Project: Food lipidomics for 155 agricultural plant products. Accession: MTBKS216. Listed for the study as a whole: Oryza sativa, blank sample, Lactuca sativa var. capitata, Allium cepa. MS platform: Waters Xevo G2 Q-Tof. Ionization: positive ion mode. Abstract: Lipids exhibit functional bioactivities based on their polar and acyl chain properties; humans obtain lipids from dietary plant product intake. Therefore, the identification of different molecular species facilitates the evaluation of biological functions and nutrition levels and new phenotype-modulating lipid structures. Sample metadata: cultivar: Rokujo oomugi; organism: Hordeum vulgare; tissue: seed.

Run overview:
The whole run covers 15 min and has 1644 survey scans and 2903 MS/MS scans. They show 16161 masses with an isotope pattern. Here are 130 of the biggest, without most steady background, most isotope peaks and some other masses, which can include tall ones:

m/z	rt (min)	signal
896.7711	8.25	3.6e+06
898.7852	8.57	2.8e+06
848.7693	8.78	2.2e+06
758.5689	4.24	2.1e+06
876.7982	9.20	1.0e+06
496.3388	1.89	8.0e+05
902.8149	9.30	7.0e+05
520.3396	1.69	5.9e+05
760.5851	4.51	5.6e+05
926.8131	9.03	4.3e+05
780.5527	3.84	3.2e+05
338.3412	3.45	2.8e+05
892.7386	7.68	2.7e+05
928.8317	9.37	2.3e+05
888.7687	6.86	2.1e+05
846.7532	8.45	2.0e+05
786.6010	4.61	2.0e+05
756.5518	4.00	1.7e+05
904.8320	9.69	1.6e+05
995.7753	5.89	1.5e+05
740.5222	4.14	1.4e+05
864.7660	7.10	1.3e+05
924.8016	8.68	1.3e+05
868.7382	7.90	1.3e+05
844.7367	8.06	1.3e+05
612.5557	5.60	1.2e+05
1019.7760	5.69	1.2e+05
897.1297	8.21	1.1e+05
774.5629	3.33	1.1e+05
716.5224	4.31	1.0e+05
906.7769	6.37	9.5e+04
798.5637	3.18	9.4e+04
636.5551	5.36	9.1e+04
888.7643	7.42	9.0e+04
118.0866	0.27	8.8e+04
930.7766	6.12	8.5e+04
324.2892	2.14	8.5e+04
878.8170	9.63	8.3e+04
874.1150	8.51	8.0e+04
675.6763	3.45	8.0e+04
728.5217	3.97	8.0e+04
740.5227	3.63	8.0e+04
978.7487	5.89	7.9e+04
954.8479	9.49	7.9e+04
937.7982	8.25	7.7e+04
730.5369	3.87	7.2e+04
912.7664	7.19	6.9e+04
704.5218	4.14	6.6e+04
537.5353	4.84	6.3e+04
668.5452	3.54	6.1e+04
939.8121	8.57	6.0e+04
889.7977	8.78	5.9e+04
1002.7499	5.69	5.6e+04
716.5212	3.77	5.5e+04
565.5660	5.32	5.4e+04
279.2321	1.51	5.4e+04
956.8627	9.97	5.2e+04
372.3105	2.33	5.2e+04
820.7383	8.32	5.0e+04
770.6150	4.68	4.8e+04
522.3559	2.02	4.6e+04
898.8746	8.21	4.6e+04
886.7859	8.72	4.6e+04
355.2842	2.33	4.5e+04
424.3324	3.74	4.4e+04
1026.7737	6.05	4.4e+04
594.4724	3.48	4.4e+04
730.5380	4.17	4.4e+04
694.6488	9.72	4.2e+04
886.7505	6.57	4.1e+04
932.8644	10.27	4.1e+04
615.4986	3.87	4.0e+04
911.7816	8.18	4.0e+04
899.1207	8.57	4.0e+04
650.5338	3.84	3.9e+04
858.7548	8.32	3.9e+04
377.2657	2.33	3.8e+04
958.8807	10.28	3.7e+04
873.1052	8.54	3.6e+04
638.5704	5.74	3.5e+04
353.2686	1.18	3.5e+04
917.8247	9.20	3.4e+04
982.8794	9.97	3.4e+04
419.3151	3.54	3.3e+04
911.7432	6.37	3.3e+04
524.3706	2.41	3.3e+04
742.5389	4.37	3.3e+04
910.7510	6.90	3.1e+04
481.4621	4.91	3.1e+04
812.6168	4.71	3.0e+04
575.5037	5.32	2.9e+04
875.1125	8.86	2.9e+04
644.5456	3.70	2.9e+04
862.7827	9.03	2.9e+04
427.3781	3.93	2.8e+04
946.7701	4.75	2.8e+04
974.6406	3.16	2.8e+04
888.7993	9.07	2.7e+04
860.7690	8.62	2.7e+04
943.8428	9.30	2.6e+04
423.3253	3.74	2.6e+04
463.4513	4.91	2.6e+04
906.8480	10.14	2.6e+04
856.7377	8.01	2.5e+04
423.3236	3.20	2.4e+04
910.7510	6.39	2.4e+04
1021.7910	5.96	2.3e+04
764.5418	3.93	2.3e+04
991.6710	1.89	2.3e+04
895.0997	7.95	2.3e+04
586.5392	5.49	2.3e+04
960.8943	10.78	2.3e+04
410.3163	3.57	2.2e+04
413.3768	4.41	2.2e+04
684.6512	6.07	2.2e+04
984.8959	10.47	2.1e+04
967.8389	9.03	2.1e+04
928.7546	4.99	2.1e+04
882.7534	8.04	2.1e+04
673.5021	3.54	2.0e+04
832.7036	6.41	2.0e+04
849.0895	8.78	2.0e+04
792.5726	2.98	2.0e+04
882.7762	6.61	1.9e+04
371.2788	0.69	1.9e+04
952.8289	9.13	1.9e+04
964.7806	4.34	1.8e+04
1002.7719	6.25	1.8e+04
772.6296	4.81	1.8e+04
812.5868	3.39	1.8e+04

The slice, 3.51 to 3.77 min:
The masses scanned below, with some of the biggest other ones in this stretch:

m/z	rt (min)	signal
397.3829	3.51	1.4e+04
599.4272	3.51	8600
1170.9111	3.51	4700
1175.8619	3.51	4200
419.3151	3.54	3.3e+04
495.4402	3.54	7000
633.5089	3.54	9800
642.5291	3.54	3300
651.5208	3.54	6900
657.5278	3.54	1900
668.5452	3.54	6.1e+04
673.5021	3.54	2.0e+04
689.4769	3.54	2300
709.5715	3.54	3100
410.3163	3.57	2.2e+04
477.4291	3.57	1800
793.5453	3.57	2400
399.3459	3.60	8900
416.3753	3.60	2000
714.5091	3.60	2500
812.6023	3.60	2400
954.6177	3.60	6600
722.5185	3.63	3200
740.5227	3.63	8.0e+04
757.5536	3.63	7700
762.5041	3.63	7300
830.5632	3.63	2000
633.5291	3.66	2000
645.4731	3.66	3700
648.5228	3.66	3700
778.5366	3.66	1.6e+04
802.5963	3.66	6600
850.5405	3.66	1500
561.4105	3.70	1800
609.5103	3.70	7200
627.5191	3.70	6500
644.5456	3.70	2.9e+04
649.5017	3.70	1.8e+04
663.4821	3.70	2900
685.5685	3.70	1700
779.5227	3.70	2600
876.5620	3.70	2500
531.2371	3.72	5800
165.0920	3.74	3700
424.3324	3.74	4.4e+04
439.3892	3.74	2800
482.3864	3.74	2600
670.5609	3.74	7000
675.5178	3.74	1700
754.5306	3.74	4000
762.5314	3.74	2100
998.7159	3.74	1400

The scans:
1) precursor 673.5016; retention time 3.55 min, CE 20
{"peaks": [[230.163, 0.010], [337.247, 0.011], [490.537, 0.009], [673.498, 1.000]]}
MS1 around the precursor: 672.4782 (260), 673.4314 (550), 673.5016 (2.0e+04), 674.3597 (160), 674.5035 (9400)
Ion formula probably C39H70NaO7+. Another ion of the same compound would help confirm this.

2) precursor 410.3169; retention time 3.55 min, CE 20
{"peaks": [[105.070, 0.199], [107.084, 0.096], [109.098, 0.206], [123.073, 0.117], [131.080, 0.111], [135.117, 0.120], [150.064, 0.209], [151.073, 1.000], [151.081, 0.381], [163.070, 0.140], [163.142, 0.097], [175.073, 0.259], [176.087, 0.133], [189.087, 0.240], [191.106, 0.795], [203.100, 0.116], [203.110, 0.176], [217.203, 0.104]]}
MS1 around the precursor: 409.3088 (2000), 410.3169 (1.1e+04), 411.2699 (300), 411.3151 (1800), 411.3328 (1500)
Low-mass fragments fit 135.117 C10H15+, 131.080 C5H11N2O2+, 105.070 C8H9+. No confident formula. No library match.

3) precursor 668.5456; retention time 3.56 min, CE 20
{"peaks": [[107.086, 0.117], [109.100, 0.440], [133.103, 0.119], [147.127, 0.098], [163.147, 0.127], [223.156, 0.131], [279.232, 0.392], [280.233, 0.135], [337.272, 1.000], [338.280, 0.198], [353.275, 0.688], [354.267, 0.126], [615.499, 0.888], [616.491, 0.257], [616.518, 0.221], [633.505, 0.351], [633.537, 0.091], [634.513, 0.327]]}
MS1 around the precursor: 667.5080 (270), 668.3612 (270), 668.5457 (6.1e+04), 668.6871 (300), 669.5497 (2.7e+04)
Comes out with scan 1, and the two masses fit one molecule, C39H70O7, as [M+Na]+ there and [M+NH4]+ here. So this ion is probably C39H74NO7+.

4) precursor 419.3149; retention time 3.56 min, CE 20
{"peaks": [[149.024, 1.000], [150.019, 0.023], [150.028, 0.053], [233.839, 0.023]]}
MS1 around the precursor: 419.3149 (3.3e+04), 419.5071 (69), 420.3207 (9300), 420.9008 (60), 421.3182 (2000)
C26H43O4+; most likely C26H42O4 as [M+H]+. No structure assigned. This scan alone may not settle the call.

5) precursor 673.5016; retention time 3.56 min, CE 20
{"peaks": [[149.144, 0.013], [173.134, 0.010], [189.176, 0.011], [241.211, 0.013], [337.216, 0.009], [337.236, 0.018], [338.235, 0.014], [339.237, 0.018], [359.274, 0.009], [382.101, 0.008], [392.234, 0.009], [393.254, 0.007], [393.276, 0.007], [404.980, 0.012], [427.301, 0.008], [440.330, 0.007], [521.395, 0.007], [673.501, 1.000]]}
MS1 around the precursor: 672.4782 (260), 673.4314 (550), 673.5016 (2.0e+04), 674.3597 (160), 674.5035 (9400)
Ion formula probably C39H70NaO7+. Another ion of the same compound would help confirm this.

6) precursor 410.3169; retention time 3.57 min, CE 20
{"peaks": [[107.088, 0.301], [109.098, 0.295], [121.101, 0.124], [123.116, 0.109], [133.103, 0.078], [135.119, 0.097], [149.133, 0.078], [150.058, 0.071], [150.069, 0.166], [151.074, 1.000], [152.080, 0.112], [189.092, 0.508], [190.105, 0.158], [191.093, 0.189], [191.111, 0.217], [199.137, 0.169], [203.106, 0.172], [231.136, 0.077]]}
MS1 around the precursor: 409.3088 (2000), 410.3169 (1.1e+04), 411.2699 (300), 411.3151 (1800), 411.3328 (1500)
Low-mass fragments fit 149.133 C11H17+, 121.101 C9H13+. No confident formula. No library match.

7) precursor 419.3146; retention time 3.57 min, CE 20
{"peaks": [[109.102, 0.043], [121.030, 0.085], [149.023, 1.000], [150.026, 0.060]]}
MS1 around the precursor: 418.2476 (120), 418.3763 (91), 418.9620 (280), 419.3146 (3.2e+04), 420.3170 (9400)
Tentatively Diisononyl phthalate, CC(C)CCCCCCOC(=O)c1ccccc1C(=O)OCCCCCCC(C)C or a related isomer (C26H42O4, [M+H]+). This scan alone may not settle the call.
Structure candidates for C26H42O4 [M+H]+, most likely first: Diisononyl phthalate, CC(C)CCCCCCOC(=O)c1ccccc1C(=O)OCCCCCCC(C)C, p=28% | Dinonyl phthalate, CCCCCCCCCOC(=O)c1ccccc1C(=O)OCCCCCCCCC, p=7% | Octyl decyl phthalate, CCCCCCCCCCOC(=O)c1ccccc1C(=O)OCCCCCCCC, p=5% | 2-O-(5-methylhexyl) 1-O-undecyl benzene-1,2-dicarboxylate, CCCCCCCCCCCOC(=O)c1ccccc1C(=O)OCCCCC(C)C, p=3% | other, p=57%

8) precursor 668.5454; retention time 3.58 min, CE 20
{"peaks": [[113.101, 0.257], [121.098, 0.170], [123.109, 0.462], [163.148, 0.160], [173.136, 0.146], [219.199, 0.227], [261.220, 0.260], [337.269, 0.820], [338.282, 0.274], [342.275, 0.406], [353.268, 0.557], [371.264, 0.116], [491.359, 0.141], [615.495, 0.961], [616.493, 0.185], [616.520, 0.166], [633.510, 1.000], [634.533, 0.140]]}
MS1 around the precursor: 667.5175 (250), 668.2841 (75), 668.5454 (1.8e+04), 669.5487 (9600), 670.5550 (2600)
Comes out with scan 1, and together they fit one molecule, C39H70O7, as [M+Na]+ there and [M+NH4]+ here. So this ion is probably C39H74NO7+.

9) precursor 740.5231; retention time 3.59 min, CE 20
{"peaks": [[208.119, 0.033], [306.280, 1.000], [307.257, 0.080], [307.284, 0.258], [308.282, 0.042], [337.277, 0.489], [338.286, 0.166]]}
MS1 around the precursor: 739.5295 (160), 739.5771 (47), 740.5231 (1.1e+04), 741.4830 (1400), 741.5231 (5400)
Tentatively LNAPE 18:2/N-18:2, CCCCCC=CCC=CCCCCCCCC(=O)NCCOP(=O)(O)OCC(O)COC(=O)CCCCCCCC=CCC=CCCCCC or a related isomer (C41H74NO8P, [M+H]+). Class: Glycerophospholipids. Another ion of the same compound would help confirm this.

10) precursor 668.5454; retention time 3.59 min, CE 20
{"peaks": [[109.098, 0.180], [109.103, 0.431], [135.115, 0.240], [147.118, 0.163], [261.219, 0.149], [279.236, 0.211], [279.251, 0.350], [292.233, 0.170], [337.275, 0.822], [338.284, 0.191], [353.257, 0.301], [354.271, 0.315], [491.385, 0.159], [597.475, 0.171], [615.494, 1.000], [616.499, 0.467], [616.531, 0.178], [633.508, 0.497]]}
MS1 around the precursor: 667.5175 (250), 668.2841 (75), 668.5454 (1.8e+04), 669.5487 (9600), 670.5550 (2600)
Comes out with scan 1, and together they fit one molecule, C39H70O7, as [M+Na]+ there and [M+NH4]+ here. So this ion is probably C39H74NO7+.

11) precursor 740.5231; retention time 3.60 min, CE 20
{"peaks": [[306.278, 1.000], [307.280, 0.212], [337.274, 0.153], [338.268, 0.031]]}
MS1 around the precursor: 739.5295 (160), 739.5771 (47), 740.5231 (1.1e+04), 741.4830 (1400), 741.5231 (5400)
Assigned product ions: 337.274 C21H37O3+, 306.278 C20H36NO+. [M+H]+ of C41H74NO8P; probably LNAPE 18:2/N-18:2, CCCCCC=CCC=CCCCCCCCC(=O)NCCOP(=O)(O)OCC(O)COC(=O)CCCCCCCC=CCC=CCCCCC or a near isomer.

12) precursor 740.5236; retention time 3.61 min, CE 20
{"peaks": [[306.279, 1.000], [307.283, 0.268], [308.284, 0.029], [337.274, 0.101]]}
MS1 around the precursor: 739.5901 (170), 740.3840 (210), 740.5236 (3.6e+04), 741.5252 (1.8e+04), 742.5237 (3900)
[M+H]+ of C41H74NO8P; probably LNAPE 18:2/N-18:2, CCCCCC=CCC=CCCCCCCCC(=O)NCCOP(=O)(O)OCC(O)COC(=O)CCCCCCCC=CCC=CCCCCC or a near isomer.

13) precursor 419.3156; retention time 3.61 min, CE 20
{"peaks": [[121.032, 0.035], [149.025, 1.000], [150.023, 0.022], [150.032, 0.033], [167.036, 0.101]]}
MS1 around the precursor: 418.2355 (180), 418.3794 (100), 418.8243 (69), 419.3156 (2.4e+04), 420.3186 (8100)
Composition C26H43O4+; not identified further. This scan alone may not settle the call. Much of the strong signal is not assigned to this ion.

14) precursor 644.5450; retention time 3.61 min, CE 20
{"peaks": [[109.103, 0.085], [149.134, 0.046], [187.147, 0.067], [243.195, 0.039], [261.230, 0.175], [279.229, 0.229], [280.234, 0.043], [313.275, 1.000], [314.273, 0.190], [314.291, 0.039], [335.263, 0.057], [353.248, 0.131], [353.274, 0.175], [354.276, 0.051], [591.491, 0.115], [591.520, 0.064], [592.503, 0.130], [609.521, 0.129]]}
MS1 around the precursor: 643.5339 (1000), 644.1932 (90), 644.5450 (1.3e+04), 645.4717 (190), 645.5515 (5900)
Fragments: 591.520 C34H71O7+, 353.248 C24H33O2+, 313.275 C19H37O3+, 187.147 C14H19+. Ion formula probably C37H74NO7+.

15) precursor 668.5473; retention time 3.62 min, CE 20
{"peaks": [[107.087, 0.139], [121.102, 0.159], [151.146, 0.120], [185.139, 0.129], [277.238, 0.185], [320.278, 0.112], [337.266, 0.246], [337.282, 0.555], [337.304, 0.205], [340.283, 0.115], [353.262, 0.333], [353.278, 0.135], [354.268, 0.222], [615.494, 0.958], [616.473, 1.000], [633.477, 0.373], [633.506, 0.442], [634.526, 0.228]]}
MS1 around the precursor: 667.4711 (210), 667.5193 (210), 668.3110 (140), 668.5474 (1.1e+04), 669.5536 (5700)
Appears at about the same time as scan 1, and together they fit one molecule, C39H70O7, as [M+Na]+ there and [M+NH4]+ here. So this ion is probably C39H74NO7+.

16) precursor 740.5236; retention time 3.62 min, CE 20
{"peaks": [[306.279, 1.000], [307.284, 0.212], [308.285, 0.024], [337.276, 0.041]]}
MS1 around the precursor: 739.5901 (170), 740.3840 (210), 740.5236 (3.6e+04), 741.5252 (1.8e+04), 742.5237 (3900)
[M+H]+ of C41H74NO8P; probably LNAPE 18:2/N-18:2, CCCCCC=CCC=CCCCCCCCC(=O)NCCOP(=O)(O)OCC(O)COC(=O)CCCCCCCC=CCC=CCCCCC or a near isomer. Class: Glycerophospholipids.

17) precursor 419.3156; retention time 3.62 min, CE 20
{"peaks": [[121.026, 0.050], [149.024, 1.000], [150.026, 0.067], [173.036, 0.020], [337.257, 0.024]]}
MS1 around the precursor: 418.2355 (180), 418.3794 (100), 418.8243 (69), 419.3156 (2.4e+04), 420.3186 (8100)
Tentatively Diisononyl phthalate, CC(C)CCCCCCOC(=O)c1ccccc1C(=O)OCCCCCCC(C)C or a related isomer (C26H42O4, [M+H]+). Class: Benzene and substituted derivatives. This scan alone may not settle the call.
Structure candidates for C26H42O4 [M+H]+, most likely first: Diisononyl phthalate, CC(C)CCCCCCOC(=O)c1ccccc1C(=O)OCCCCCCC(C)C, p=28% | Dinonyl phthalate, CCCCCCCCCOC(=O)c1ccccc1C(=O)OCCCCCCCCC, p=7% | Octyl decyl phthalate, CCCCCCCCCCOC(=O)c1ccccc1C(=O)OCCCCCCCC, p=5% | 2-O-(5-methylhexyl) 1-O-undecyl benzene-1,2-dicarboxylate, CCCCCCCCCCCOC(=O)c1ccccc1C(=O)OCCCCC(C)C, p=3% | other, p=57%

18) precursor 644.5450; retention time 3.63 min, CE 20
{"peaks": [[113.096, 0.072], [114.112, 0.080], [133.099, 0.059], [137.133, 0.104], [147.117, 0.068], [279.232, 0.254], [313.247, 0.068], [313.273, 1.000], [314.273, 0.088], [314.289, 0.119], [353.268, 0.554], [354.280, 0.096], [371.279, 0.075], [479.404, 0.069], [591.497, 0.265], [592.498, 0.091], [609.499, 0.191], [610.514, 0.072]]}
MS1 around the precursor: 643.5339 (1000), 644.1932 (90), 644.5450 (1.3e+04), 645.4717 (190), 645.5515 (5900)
Assigned ions: 353.268 C21H37O4+, 313.273 C19H37O3+. Ion formula probably C37H74NO7+.

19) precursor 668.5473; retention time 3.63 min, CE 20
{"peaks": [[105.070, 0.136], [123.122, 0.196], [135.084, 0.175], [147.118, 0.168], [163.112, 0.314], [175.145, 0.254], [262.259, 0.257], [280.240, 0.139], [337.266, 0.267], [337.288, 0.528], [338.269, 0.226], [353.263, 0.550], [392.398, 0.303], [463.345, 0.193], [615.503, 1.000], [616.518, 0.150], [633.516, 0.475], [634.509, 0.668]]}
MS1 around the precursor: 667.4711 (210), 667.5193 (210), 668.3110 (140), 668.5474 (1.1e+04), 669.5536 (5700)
Appears at about the same time as scan 1, and the two masses fit one molecule, C39H70O7, as [M+Na]+ there and [M+NH4]+ here. That would make the ion C39H74NO7+.

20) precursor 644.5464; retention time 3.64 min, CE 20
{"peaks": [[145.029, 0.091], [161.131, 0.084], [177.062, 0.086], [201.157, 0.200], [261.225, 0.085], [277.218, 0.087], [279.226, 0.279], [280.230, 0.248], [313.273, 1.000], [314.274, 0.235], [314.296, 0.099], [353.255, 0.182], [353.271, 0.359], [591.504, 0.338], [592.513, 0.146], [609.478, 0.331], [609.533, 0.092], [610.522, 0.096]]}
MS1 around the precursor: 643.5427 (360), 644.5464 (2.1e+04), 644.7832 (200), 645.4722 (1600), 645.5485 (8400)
Fragments: 592.513 C33H70NO7+, 353.255 C17H37O7+, 313.273 C19H37O3+, 277.218 C18H29O2+, 161.131 C12H17+, 145.029 C9H5O2+. Ion formula probably C37H74NO7+.

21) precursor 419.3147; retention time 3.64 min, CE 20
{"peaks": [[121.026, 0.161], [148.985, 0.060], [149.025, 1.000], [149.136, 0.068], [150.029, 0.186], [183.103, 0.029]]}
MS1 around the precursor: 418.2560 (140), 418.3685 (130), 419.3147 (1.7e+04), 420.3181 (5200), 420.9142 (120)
Composition C26H43O4+; not identified further. This scan alone may not settle the call. Much of the strong signal is not assigned to this ion.

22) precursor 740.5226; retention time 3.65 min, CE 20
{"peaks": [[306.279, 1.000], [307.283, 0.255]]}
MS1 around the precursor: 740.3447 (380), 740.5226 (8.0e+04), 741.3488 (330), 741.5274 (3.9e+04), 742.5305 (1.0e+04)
Tentatively LNAPE 18:2/N-18:2, CCCCCC=CCC=CCCCCCCCC(=O)NCCOP(=O)(O)OCC(O)COC(=O)CCCCCCCC=CCC=CCCCCC or a related isomer (C41H74NO8P, [M+H]+).

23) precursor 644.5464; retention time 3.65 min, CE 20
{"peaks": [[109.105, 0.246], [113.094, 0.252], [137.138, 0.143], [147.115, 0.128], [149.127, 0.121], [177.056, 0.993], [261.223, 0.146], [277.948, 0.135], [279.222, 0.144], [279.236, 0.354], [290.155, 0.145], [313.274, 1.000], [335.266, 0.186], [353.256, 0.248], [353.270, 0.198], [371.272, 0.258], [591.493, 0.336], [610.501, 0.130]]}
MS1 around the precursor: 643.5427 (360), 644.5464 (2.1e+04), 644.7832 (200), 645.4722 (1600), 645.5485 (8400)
Ion formula probably C37H74NO7+.

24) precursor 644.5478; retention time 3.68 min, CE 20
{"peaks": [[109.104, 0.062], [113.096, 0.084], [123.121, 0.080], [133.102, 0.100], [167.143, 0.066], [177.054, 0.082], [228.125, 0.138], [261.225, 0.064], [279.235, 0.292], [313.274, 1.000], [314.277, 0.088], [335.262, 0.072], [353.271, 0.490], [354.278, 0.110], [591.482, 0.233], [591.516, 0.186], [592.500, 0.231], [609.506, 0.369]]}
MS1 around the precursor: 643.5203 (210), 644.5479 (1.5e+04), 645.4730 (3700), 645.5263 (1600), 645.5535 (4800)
Assigned ions: 609.506 C37H69O6+, 353.271 C21H37O4+, 313.274 C19H37O3+. Ion formula probably C37H74NO7+.

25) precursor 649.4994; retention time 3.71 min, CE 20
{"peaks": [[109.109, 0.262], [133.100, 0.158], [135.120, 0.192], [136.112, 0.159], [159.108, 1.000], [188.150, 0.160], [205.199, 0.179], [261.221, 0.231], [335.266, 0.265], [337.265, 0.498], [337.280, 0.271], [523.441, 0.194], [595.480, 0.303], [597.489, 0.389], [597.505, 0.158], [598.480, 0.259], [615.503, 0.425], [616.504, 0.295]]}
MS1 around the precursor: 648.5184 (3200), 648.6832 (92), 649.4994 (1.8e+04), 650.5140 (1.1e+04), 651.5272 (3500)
Appears at about the same time as scan 14, and together they fit one molecule, C37H70O7, as [M+NH4]+ there and [M+Na]+ here. So this ion is probably C37H70NaO7+.

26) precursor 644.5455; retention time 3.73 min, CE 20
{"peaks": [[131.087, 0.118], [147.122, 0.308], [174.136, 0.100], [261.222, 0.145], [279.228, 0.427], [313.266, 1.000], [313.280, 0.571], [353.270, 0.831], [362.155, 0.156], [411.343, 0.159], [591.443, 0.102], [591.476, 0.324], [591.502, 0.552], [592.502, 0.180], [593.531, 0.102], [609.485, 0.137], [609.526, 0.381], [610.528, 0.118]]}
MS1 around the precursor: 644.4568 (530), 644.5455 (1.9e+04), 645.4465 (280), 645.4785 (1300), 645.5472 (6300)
Assigned product ions: 591.502 C37H67O5+, 353.270 C21H37O4+, 261.222 C18H29O+, 131.087 C10H11+. Ion formula probably C37H74NO7+. Much of the strong signal is not assigned to this ion.

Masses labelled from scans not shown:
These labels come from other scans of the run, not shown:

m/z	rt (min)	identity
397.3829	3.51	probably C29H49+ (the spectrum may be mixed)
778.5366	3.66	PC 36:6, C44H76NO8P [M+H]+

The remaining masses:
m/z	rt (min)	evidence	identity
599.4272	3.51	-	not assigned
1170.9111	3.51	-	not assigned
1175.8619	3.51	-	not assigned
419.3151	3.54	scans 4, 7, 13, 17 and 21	tentatively Diisononyl phthalate or an isomer, C26H42O4 [M+H]+, usually a lab contaminant
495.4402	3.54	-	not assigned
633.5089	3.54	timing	probably [M+H-H2O]+ of the molecule that gives 668.5452 (tentatively C39H70O7)
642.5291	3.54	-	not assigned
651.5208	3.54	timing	probably [M+H]+ of the molecule that gives 668.5452 (tentatively C39H70O7)
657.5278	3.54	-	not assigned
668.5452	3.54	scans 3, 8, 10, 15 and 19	tentatively C39H74NO7+, which with 651.5208, 673.5021, 689.4769 and 633.5089 fits [M+NH4]+ of C39H70O7
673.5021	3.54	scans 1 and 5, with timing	probably [M+Na]+ of the molecule that gives 668.5452 (tentatively C39H70O7)
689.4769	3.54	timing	probably [M+K]+ of the molecule that gives 668.5452 (tentatively C39H70O7)
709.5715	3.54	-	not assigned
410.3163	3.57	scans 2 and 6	not assigned
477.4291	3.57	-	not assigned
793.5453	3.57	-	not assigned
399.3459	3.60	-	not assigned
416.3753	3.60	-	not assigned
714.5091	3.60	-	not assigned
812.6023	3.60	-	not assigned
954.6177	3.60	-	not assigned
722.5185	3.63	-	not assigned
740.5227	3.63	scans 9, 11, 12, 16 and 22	likely LNAPE 18:2/N-18:2 or an isomer, C41H74NO8P [M+H]+
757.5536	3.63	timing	probably [M+NH4]+ of the molecule that gives 740.5227 (likely LNAPE 18:2/N-18:2 or an isomer)
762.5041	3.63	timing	probably [M+Na]+ of the molecule that gives 740.5227 (likely LNAPE 18:2/N-18:2 or an isomer)
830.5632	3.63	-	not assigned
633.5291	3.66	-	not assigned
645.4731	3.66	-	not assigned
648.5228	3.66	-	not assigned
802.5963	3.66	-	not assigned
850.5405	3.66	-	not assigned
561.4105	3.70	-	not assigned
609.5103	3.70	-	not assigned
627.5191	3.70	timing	probably [M+H]+ of the molecule that gives 644.5456 (tentatively C37H70O7)
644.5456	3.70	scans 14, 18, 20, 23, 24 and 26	tentatively C37H74NO7+, which with 627.5191 and 649.5017 fits [M+NH4]+ of C37H70O7
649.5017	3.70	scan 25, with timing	probably [M+Na]+ of the molecule that gives 644.5456 (tentatively C37H70O7)
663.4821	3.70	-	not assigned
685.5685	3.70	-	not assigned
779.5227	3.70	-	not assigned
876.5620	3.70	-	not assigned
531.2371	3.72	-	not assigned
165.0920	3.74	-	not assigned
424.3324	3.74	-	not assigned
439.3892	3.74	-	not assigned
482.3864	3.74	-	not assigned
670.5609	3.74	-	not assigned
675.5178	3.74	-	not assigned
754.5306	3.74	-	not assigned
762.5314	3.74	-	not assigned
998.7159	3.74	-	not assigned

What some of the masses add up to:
- At 3.54 min, 5 masses probably come from one molecule, C39H70O7: 668.5452 [M+NH4]+, 651.5208 [M+H]+, 673.5021 [M+Na]+, 689.4769 [M+K]+ and 633.5089 [M+H-H2O]+.
- At 3.63 min, 3 masses probably come from one molecule, likely LNAPE 18:2/N-18:2 or an isomer (C41H74NO8P): 740.5227 [M+H]+, 762.5041 [M+Na]+ and 757.5536 [M+NH4]+.
- At 3.70 min, 3 masses probably come from one molecule, C37H70O7: 644.5456 [M+NH4]+, 627.5191 [M+H]+ and 649.5017 [M+Na]+.